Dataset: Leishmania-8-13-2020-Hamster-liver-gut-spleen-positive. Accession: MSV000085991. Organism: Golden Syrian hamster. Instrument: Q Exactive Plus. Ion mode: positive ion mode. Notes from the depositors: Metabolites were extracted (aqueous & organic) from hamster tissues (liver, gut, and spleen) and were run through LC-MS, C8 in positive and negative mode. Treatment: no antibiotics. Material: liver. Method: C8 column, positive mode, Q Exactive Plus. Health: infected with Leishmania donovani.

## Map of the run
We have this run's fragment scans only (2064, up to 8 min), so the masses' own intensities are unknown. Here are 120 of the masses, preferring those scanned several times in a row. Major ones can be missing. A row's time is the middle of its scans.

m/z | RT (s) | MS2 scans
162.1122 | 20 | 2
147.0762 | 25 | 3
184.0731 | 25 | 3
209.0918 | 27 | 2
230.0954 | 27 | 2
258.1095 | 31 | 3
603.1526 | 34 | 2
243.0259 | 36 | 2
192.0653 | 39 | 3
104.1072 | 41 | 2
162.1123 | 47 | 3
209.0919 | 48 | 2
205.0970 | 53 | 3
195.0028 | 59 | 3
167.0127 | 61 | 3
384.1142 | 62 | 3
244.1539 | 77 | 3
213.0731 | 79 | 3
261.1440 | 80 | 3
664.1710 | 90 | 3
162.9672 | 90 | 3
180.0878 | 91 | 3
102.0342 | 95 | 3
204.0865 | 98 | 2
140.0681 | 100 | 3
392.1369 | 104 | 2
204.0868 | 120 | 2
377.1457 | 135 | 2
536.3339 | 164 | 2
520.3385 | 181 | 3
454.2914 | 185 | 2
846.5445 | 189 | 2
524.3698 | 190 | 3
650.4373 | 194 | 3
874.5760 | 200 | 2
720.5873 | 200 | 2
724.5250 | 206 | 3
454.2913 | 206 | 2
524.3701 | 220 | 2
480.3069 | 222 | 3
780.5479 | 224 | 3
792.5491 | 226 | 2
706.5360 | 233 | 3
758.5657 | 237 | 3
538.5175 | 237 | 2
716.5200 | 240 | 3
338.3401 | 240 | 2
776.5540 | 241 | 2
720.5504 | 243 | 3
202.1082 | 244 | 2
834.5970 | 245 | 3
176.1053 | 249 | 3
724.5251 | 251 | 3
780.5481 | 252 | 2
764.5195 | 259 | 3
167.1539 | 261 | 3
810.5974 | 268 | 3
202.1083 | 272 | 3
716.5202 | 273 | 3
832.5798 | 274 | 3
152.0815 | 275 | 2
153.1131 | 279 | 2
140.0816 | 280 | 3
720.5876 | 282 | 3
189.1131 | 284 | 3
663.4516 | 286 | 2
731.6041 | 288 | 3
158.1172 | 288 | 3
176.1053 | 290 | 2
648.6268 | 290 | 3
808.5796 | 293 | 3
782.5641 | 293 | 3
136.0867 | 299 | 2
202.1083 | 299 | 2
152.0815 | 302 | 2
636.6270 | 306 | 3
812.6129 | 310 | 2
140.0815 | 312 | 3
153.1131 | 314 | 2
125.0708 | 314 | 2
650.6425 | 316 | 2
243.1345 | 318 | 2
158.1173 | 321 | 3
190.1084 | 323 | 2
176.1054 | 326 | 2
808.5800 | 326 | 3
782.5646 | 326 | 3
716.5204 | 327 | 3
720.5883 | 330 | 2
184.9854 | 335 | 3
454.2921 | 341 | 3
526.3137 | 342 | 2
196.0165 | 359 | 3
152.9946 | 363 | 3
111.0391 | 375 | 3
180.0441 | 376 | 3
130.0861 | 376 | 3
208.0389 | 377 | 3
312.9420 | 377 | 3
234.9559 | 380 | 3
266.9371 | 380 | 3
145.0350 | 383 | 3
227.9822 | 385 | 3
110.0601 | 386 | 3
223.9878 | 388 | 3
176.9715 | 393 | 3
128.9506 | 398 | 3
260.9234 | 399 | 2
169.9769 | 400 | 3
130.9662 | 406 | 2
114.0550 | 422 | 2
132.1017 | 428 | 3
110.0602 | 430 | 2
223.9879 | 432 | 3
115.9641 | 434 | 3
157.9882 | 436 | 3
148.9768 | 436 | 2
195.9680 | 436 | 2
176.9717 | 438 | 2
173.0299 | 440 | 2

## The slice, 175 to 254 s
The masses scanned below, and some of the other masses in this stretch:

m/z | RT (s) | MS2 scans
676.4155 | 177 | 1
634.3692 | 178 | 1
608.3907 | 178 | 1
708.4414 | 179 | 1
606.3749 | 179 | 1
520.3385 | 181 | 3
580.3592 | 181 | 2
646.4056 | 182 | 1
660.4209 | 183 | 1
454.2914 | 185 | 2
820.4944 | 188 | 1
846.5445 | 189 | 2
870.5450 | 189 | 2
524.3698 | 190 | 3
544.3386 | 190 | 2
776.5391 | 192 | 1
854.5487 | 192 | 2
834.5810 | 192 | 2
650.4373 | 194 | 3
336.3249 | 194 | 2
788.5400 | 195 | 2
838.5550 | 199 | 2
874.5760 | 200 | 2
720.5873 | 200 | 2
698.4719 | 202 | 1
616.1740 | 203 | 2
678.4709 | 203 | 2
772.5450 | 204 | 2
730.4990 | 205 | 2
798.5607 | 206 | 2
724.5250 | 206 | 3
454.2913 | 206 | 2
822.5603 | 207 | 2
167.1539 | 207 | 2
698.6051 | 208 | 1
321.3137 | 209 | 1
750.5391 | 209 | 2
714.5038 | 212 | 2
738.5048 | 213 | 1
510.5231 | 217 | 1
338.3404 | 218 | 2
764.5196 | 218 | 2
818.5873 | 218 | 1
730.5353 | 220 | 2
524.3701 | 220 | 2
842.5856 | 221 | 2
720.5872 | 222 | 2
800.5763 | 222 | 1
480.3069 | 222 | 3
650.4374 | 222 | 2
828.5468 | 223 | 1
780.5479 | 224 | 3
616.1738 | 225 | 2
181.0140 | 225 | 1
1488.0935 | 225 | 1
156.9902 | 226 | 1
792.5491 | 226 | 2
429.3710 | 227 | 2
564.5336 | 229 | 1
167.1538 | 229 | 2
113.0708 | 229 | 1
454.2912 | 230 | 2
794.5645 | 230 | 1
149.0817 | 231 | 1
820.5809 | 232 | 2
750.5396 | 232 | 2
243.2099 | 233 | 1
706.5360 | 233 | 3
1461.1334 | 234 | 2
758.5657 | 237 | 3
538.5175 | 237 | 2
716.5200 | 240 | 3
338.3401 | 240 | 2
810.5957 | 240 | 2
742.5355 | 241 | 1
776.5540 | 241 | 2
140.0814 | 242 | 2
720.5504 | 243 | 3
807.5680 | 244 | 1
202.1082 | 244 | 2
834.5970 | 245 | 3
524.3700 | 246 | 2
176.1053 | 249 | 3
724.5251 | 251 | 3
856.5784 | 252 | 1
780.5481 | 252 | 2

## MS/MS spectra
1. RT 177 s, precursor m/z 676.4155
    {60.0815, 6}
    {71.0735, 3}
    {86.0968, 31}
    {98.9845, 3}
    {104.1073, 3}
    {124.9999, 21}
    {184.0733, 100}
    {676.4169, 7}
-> Tentatively the lipid PC 26:3;O2 (C34H62NO10P, [M+H]+). (p = 0.67).
Fragment ions: 60.0815 C3H10N+; 86.0968 C5H12N+; 124.9999 C2H6O4P+; 184.0733 C5H15NO4P+; 676.4169 C34H63NO10P+ (precursor)

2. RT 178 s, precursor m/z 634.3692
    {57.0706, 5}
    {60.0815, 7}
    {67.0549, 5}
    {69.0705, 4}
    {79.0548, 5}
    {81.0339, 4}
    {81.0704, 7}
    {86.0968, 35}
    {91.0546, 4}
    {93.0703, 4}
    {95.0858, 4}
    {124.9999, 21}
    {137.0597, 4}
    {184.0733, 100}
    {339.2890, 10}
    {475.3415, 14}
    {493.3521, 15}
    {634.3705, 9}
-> Best ion formula, uncertain: C31H57NO10P+. This ion alone may not settle the call. (p = 0.84).
Fragment ions: 57.0706 C4H9+; 60.0815 C3H10N+; 67.0549 C5H7+; 79.0548 C6H7+; 81.0339 C5H5O+; 81.0704 C6H9+; 86.0968 C5H12N+; 95.0858 C7H11+; 124.9999 C2H6O4P+; 184.0733 C5H15NO4P+; 339.2890 C21H39O3+; 475.3415 C29H47O5+; 493.3521 C29H49O6+ loss of C2H8NO4P; 634.3705 C31H57NO10P+ (precursor)

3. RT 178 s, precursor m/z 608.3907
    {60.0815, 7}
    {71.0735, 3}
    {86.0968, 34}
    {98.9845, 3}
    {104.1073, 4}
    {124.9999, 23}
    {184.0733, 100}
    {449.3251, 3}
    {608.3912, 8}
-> Tentatively the lipid PC 22:1;O (C30H58NO9P, [M+H]+). (p = 0.80).
Fragment ions: 60.0815 C3H10N+; 86.0968 C5H12N+; 124.9999 C2H6O4P+; 184.0733 C5H15NO4P+; 608.3912 C30H59NO9P+ (precursor)

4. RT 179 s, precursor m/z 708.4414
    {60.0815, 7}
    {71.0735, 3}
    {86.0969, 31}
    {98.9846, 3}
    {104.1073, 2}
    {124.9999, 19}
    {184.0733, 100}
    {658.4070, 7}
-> Best ion formula, uncertain: C35H67NO11P+.
Fragment ions: 60.0815 C3H10N+; 86.0969 C5H12N+; 124.9999 C2H6O4P+; 184.0733 C5H15NO4P+; 658.4070 C34H61NO9P+

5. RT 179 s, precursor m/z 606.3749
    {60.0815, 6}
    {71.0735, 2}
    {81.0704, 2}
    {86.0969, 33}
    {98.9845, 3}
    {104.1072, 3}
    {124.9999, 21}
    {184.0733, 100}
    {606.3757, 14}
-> Tentatively the lipid PC 22:2;O (C30H56NO9P, [M+H]+). (p = 0.56).
Fragment ions: 60.0815 C3H10N+; 86.0969 C5H12N+; 124.9999 C2H6O4P+; 184.0733 C5H15NO4P+; 606.3757 C30H57NO9P+ (precursor)

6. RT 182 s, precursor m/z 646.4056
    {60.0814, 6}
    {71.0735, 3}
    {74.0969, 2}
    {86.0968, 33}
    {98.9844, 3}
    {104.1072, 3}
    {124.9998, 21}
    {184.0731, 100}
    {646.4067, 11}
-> Best ion formula, uncertain: C33H61NO9P+.
Fragment ions: 60.0814 C3H10N+; 86.0968 C5H12N+; 124.9998 C2H6O4P+; 184.0731 C5H15NO4P+; 646.4067 C33H61NO9P+ (precursor)

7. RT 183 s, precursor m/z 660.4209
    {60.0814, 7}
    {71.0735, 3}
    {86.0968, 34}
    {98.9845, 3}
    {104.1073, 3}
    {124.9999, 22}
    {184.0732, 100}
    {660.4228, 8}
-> Tentatively the lipid PC 26:2;O2 (C34H64NO10P, [M+H-H2O]+). (p = 0.51).
Fragment ions: 60.0814 C3H10N+; 86.0968 C5H12N+; 124.9999 C2H6O4P+; 184.0732 C5H15NO4P+; 660.4228 C34H63NO9P+ (precursor)

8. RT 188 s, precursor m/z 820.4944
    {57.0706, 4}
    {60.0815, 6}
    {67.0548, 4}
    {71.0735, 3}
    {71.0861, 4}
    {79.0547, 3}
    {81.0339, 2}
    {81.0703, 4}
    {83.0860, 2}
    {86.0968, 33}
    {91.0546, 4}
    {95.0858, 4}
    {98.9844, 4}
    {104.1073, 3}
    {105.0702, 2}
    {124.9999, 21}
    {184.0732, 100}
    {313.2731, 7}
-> Fragments with one fitting formula: 86.0968 C5H12N+, 60.0815 C3H10N+.

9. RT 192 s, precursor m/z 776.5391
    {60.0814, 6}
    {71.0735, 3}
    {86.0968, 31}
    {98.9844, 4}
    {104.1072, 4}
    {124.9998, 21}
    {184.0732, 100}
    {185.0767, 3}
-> Tentatively the lipid PS 35:1 (C41H78NO10P, [M+H]+). (p = 0.52).
Fragment ions: 60.0814 C3H10N+; 86.0968 C5H12N+; 124.9998 C2H6O4P+; 184.0732 C5H15NO4P+

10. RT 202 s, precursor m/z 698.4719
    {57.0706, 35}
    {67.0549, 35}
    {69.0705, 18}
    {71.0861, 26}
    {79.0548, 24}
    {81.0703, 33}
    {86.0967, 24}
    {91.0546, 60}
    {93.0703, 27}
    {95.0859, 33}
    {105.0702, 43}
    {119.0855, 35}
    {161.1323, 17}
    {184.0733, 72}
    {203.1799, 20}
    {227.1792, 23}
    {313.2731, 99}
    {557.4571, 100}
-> Best ion formula, uncertain: C38H69NO8P+. (p = 0.68).
Fragment ions: 57.0706 C4H9+; 67.0549 C5H7+; 69.0705 C5H9+; 71.0861 C5H11+; 79.0548 C6H7+; 81.0703 C6H9+; 86.0967 C5H12N+; 91.0546 C7H7+; 93.0703 C7H9+; 95.0859 C7H11+; 105.0702 C8H9+; 119.0855 C9H11+; 161.1323 C12H17+; 184.0733 C5H15NO4P+; 203.1799 C15H23+; 227.1792 C17H23+; 313.2731 C19H37O3+; 557.4571 C36H61O4+ loss of C2H8NO4P

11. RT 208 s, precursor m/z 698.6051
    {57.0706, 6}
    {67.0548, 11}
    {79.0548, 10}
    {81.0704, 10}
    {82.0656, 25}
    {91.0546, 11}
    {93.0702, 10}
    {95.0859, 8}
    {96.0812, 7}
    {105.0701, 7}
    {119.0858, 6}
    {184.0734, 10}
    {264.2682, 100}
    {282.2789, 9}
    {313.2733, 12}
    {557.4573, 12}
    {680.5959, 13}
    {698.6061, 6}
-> Ion C45H80NO4+; neutral C45H79NO4, RDBE 7; structure open.
Fragment ions: 57.0706 C4H9+; 67.0548 C5H7+; 79.0548 C6H7+; 81.0704 C6H9+; 82.0656 C5H8N+; 91.0546 C7H7+; 93.0702 C7H9+; 95.0859 C7H11+; 96.0812 C6H10N+; 105.0701 C8H9+; 119.0858 C9H11+; 264.2682 C18H34N+; 282.2789 C18H36NO+; 313.2733 C19H37O3+; 557.4573 C36H61O4+ loss of C9H19N; 680.5959 C45H78NO3+ loss of H2O; 698.6061 C45H80NO4+ (precursor)

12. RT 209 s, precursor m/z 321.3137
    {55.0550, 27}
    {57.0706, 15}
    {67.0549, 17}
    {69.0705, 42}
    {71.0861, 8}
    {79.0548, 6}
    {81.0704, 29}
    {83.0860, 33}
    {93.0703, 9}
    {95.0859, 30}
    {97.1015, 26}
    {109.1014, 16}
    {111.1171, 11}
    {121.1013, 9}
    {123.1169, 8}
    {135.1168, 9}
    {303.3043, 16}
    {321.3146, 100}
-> Ion formula C22H41O+; adduct and structure open. (p = 1.00).
Fragment ions: 55.0550 C4H7+; 57.0706 C4H9+; 67.0549 C5H7+; 69.0705 C5H9+; 71.0861 C5H11+; 79.0548 C6H7+; 81.0704 C6H9+; 83.0860 C6H11+; 93.0703 C7H9+; 95.0859 C7H11+; 97.1015 C7H13+; 109.1014 C8H13+; 111.1171 C8H15+; 121.1013 C9H13+; 123.1169 C9H15+ loss of C13H26O; 135.1168 C10H15+ loss of C12H26O; 303.3043 C22H39+ loss of H2O; 321.3146 C22H41O+ (precursor)

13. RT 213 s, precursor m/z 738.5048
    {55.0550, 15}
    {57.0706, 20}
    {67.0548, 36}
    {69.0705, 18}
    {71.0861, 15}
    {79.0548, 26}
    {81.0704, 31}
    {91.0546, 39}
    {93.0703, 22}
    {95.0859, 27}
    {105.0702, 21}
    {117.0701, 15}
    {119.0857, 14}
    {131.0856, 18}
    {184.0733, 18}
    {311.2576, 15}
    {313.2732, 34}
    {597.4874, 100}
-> Ion formula C41H73NO8P+; adduct and structure open. (p = 0.99).
Fragment ions: 55.0550 C4H7+; 57.0706 C4H9+; 67.0548 C5H7+; 69.0705 C5H9+; 71.0861 C5H11+; 79.0548 C6H7+; 81.0704 C6H9+; 91.0546 C7H7+; 93.0703 C7H9+; 95.0859 C7H11+; 105.0702 C8H9+; 117.0701 C9H9+; 119.0857 C9H11+; 131.0856 C10H11+; 184.0733 C5H15NO4P+; 311.2576 C19H35O3+; 313.2732 C19H37O3+

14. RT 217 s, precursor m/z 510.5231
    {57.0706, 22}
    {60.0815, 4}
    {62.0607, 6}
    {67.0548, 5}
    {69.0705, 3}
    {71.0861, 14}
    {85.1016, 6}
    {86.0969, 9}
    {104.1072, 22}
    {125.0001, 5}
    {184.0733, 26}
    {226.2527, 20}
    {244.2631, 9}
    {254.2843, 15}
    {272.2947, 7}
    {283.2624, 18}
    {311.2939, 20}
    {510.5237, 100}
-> Fragments with one fitting formula: 104.1072 C5H14NO+, 86.0969 C5H12N+, 85.1016 C6H13+, 71.0861 C5H11+, 69.0705 C5H9+, 67.0548 C5H7+, 62.0607 C2H8NO+, 60.0815 C3H10N+, 57.0706 C4H9+. Possible markers: 104.1072 (choline).

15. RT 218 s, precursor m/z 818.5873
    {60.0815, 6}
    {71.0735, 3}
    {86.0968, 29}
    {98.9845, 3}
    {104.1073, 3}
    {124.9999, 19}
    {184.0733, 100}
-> Tentatively the lipid PC 36:2;O2 (C44H84NO10P, [M+H]+). (p = 0.68).
Fragment ions: 60.0815 C3H10N+; 86.0968 C5H12N+; 124.9999 C2H6O4P+; 184.0733 C5H15NO4P+

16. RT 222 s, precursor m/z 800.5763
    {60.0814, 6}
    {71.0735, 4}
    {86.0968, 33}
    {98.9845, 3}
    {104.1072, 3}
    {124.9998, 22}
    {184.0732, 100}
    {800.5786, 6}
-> Elutes with scan 15, and the two masses fit one molecule, C44H84NO10P, as [M+H]+ there and [M+H-H2O]+ here. That would make the ion C44H83NO9P+.
Fragment ions: 60.0814 C3H10N+; 86.0968 C5H12N+; 124.9998 C2H6O4P+; 184.0732 C5H15NO4P+; 800.5786 C44H83NO9P+ (precursor)

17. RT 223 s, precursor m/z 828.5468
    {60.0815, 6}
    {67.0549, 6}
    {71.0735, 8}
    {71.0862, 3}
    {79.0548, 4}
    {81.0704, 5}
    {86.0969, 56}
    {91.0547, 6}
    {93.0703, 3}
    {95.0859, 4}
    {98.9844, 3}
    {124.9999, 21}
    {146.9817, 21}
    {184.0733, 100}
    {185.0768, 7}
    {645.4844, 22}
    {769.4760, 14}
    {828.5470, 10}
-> Best ion formula, uncertain: C46H80NNaO8P+. (p = 0.85).
Fragment ions: 60.0815 C3H10N+; 67.0549 C5H7+; 81.0704 C6H9+; 86.0969 C5H12N+; 91.0547 C7H7+; 95.0859 C7H11+; 146.9817 C2H5NaO4P+; 769.4760 C43H71NaO8P+ loss of C3H9N; 828.5470 C46H80NNaO8P+ (precursor)

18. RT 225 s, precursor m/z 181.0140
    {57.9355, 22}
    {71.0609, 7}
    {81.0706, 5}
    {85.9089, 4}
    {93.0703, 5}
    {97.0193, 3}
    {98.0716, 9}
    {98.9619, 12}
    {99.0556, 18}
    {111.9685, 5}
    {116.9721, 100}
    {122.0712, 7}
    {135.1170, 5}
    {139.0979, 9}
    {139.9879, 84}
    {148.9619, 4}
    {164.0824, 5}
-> Reads as inorganic or metal-containing ion. (p = 0.80)

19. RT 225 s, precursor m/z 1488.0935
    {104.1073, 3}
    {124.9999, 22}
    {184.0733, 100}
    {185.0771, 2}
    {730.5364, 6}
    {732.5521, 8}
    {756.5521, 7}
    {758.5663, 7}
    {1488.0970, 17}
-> Best ion formula, uncertain: C82H157N2O16P2+.
Fragment ions: 124.9999 C2H6O4P+; 184.0733 C5H15NO4P+; 1488.0970 C82H157N2O16P2+ (precursor)

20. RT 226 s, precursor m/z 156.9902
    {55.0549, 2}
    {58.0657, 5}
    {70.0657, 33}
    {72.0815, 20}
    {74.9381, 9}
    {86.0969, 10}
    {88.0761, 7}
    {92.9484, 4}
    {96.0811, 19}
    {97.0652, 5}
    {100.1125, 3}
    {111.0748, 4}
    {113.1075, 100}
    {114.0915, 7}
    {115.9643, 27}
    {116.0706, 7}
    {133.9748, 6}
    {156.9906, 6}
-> Unknown.

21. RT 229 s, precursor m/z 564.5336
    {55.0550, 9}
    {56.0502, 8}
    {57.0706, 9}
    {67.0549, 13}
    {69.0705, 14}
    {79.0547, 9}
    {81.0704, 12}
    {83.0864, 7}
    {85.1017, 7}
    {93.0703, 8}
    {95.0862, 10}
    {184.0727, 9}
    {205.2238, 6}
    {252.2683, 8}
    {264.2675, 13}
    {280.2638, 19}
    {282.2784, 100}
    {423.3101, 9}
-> Likely the lipid Cer 36:2;O2 (C36H69NO3, [M+H]+). (p = 0.75).
Fragment ions: 55.0550 C4H7+; 56.0502 C3H6N+; 57.0706 C4H9+; 67.0549 C5H7+; 69.0705 C5H9+; 79.0547 C6H7+; 81.0704 C6H9+; 83.0864 C6H11+; 85.1017 C6H13+; 93.0703 C7H9+; 95.0862 C7H11+; 252.2683 C17H34N+; 280.2638 C18H34NO+; 282.2784 C18H36NO+

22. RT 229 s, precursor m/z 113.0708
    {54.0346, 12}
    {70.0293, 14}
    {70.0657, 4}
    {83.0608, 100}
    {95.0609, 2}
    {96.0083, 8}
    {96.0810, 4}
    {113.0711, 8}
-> C5H9N2O+; most likely C5H8N2O as [M+H]+. No structure assigned. (p = 0.86).
Fragment ions: 54.0346 C3H4N+ loss of C2H5NO; 70.0293 C3H4NO+ loss of C2H5N; 70.0657 C4H8N+ loss of HNCO; 83.0608 C4H7N2+ loss of CH2O; 113.0711 C5H9N2O+ (precursor)

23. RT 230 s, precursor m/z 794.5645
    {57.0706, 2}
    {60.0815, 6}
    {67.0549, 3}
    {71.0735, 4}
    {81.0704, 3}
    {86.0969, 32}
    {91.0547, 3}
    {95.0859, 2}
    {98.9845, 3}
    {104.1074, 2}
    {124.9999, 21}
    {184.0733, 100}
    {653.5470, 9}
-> Ion formula C43H82NNaO8P+; adduct and structure open. (p = 0.97). Likely class: Glycerophospholipids. This ion alone may not settle the call.
Fragment ions: 60.0815 C3H10N+; 86.0969 C5H12N+; 653.5470 C41H74NaO4+ loss of C2H8NO4P

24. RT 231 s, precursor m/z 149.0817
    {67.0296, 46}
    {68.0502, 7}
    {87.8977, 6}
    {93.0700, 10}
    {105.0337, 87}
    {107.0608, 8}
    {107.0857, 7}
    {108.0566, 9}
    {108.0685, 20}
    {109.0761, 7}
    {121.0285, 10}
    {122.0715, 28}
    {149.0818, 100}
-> C7H9N4+; most likely C7H8N4 as [M+H]+. No structure assigned.

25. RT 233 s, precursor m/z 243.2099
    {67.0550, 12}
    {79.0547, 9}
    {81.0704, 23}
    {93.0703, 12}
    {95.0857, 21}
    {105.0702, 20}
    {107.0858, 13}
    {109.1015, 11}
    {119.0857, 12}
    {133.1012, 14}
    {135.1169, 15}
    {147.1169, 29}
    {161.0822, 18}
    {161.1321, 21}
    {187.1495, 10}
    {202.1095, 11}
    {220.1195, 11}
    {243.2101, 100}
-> Ion formula C18H27+; adduct and structure open. (p = 1.00).
Fragment ions: 67.0550 C5H7+ loss of C13H20; 79.0547 C6H7+ loss of C12H20; 81.0704 C6H9+ loss of C12H18; 93.0703 C7H9+ loss of C11H18; 95.0857 C7H11+ loss of C11H16; 105.0702 C8H9+ loss of C10H18; 107.0858 C8H11+ loss of C10H16; 109.1015 C8H13+ loss of C10H14; 119.0857 C9H11+ loss of C9H16; 133.1012 C10H13+ loss of C8H14; 135.1169 C10H15+ loss of C8H12; 147.1169 C11H15+ loss of C7H12; 161.1321 C12H17+ loss of C6H10; 187.1495 C14H19+ loss of C4H8; 243.2101 C18H27+ (precursor)

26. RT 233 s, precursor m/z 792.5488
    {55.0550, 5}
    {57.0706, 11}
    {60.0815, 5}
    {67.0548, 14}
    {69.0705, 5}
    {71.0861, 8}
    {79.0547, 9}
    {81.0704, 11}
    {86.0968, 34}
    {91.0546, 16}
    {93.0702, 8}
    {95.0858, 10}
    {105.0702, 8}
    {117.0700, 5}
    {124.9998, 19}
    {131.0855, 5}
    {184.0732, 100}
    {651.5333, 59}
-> Best ion formula, uncertain: C45H79NO8P+. (p = 0.85).
Fragment ions: 55.0550 C4H7+; 57.0706 C4H9+; 60.0815 C3H10N+; 67.0548 C5H7+; 69.0705 C5H9+; 71.0861 C5H11+; 79.0547 C6H7+; 81.0704 C6H9+; 86.0968 C5H12N+; 91.0546 C7H7+; 93.0702 C7H9+; 95.0858 C7H11+; 105.0702 C8H9+; 117.0700 C9H9+; 124.9998 C2H6O4P+; 131.0855 C10H11+; 184.0732 C5H15NO4P+

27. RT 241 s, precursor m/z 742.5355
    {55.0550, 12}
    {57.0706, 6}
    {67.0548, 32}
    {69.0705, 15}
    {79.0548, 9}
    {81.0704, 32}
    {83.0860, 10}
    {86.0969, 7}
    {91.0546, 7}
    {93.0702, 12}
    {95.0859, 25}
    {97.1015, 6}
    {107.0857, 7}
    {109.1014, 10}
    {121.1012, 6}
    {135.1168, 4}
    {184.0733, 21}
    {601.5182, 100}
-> Ion formula C39H78NNaO8P+; adduct and structure open. This ion alone may not settle the call. (p = 0.96).
Fragment ions: 55.0550 C4H7+; 57.0706 C4H9+; 67.0548 C5H7+; 69.0705 C5H9+; 79.0548 C6H7+; 81.0704 C6H9+; 83.0860 C6H11+; 86.0969 C5H12N+; 91.0546 C7H7+; 93.0702 C7H9+; 95.0859 C7H11+; 97.1015 C7H13+; 107.0857 C8H11+; 109.1014 C8H13+; 121.1012 C9H13+; 601.5182 C37H70NaO4+ loss of C2H8NO4P

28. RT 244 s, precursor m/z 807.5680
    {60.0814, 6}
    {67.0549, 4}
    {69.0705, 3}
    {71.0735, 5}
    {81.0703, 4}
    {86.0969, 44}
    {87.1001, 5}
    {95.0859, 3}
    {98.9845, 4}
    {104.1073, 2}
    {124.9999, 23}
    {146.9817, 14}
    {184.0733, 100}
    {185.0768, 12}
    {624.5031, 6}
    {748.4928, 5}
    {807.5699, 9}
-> Likely the lipid PC 38:6 (C46H80NO8P, [M+H]+). What was isolated is the M+1 isotope of that ion. (p = 0.74)

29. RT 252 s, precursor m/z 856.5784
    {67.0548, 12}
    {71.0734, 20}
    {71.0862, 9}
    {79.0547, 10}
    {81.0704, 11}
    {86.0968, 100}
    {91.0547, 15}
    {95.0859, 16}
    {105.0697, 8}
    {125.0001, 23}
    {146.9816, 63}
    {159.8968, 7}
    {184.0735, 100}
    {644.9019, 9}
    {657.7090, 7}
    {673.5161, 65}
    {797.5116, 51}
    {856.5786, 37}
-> Ion formula C48H84NNaO8P+; adduct and structure open. (p = 0.92).
Fragment ions: 67.0548 C5H7+; 71.0862 C5H11+; 79.0547 C6H7+; 81.0704 C6H9+; 86.0968 C5H12N+; 91.0547 C7H7+; 95.0859 C7H11+; 105.0697 C8H9+; 146.9816 C2H5NaO4P+; 797.5116 C45H75NaO8P+ loss of C3H9N; 856.5786 C48H84NNaO8P+ (precursor)

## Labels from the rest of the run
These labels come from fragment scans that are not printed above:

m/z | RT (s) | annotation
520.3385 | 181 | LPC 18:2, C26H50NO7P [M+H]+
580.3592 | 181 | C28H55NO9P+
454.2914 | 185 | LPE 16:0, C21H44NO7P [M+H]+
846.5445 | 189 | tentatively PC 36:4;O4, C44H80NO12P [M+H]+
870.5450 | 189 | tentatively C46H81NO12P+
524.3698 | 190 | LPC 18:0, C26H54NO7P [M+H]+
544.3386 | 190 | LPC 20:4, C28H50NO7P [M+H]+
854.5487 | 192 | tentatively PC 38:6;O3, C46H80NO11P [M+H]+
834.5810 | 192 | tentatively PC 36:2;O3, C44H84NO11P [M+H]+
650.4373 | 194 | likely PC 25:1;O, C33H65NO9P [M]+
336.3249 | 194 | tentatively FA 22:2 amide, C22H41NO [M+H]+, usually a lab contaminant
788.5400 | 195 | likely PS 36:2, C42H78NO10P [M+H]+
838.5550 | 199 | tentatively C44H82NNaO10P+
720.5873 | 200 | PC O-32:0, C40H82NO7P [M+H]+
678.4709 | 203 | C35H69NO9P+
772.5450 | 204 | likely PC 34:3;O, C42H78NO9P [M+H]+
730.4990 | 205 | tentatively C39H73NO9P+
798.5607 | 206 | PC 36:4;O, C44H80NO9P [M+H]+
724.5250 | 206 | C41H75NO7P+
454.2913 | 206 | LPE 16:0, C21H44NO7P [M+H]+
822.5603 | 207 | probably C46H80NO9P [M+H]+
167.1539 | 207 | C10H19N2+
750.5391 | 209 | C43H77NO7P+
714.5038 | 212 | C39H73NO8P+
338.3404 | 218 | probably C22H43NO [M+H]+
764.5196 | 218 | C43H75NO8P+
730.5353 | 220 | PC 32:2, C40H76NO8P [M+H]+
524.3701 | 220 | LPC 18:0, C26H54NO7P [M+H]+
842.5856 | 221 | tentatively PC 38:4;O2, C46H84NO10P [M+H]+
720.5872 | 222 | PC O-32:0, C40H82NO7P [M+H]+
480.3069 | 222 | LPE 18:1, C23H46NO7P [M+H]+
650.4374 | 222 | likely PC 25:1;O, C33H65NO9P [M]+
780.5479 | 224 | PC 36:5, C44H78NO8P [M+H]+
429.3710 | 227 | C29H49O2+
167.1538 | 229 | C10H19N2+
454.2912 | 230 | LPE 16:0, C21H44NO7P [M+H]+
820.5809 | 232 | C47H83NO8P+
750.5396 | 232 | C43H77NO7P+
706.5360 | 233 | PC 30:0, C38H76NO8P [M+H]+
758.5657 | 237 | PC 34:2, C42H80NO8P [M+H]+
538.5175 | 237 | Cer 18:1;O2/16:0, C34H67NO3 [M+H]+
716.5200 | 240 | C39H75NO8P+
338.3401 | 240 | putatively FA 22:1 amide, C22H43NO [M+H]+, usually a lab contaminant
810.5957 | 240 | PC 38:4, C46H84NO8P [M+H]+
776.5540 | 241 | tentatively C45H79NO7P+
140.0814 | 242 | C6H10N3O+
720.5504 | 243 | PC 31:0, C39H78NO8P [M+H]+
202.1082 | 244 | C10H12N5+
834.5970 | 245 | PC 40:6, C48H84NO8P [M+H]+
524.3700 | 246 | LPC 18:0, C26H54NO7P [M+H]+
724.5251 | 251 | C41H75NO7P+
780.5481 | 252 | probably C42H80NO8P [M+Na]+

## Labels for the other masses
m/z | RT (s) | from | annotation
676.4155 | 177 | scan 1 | tentatively PC 26:3;O2, C34H62NO10P [M+H]+
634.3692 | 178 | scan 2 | tentatively C31H57NO10P+
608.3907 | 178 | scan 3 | tentatively PC 22:1;O, C30H58NO9P [M+H]+
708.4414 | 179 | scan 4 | tentatively C35H67NO11P+
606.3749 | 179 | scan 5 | tentatively PC 22:2;O, C30H56NO9P [M+H]+
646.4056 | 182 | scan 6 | tentatively C33H61NO9P+
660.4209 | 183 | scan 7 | tentatively PC 26:2;O2, C34H64NO10P [M+H-H2O]+
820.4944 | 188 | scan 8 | not assigned
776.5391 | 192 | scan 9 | tentatively PS 35:1, C41H78NO10P [M+H]+
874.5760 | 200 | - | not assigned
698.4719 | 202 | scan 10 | tentatively C38H69NO8P+
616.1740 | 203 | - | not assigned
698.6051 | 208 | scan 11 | C45H80NO4+
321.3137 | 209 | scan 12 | C22H41O+
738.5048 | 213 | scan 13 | C41H73NO8P+
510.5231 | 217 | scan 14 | not assigned
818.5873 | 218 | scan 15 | tentatively PC 36:2;O2, C44H84NO10P [M+H]+
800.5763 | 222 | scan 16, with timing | probably [M+H-H2O]+ of the molecule that gives 818.5873 (tentatively PC 36:2;O2)
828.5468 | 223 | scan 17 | tentatively C46H80NNaO8P+
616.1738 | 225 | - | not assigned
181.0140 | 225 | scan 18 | probably an inorganic or metal-containing ion
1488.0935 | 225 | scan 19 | tentatively C82H157N2O16P2+
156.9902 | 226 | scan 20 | not assigned
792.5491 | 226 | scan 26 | tentatively C45H79NO8P+
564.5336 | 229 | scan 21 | likely Cer 36:2;O2, C36H69NO3 [M+H]+
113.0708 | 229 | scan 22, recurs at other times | probably C5H8N2O [M+H]+ (perhaps background, or a peak's tail)
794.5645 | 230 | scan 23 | probably C43H82NNaO8P+
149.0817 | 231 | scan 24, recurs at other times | probably C7H8N4 [M+H]+ (perhaps background, or a peak's tail)
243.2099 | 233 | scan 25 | C18H27+
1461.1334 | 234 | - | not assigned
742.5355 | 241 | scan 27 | probably C39H78NNaO8P+
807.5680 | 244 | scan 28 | perhaps an isotope peak of C46H81NO8P+
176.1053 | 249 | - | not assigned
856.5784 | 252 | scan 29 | C48H84NNaO8P+

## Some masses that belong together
- At 218 s, 2 masses probably come from one molecule, tentatively PC 36:2;O2 (C44H84NO10P): 818.5873 [M+H]+ and 800.5763 [M+H-H2O]+.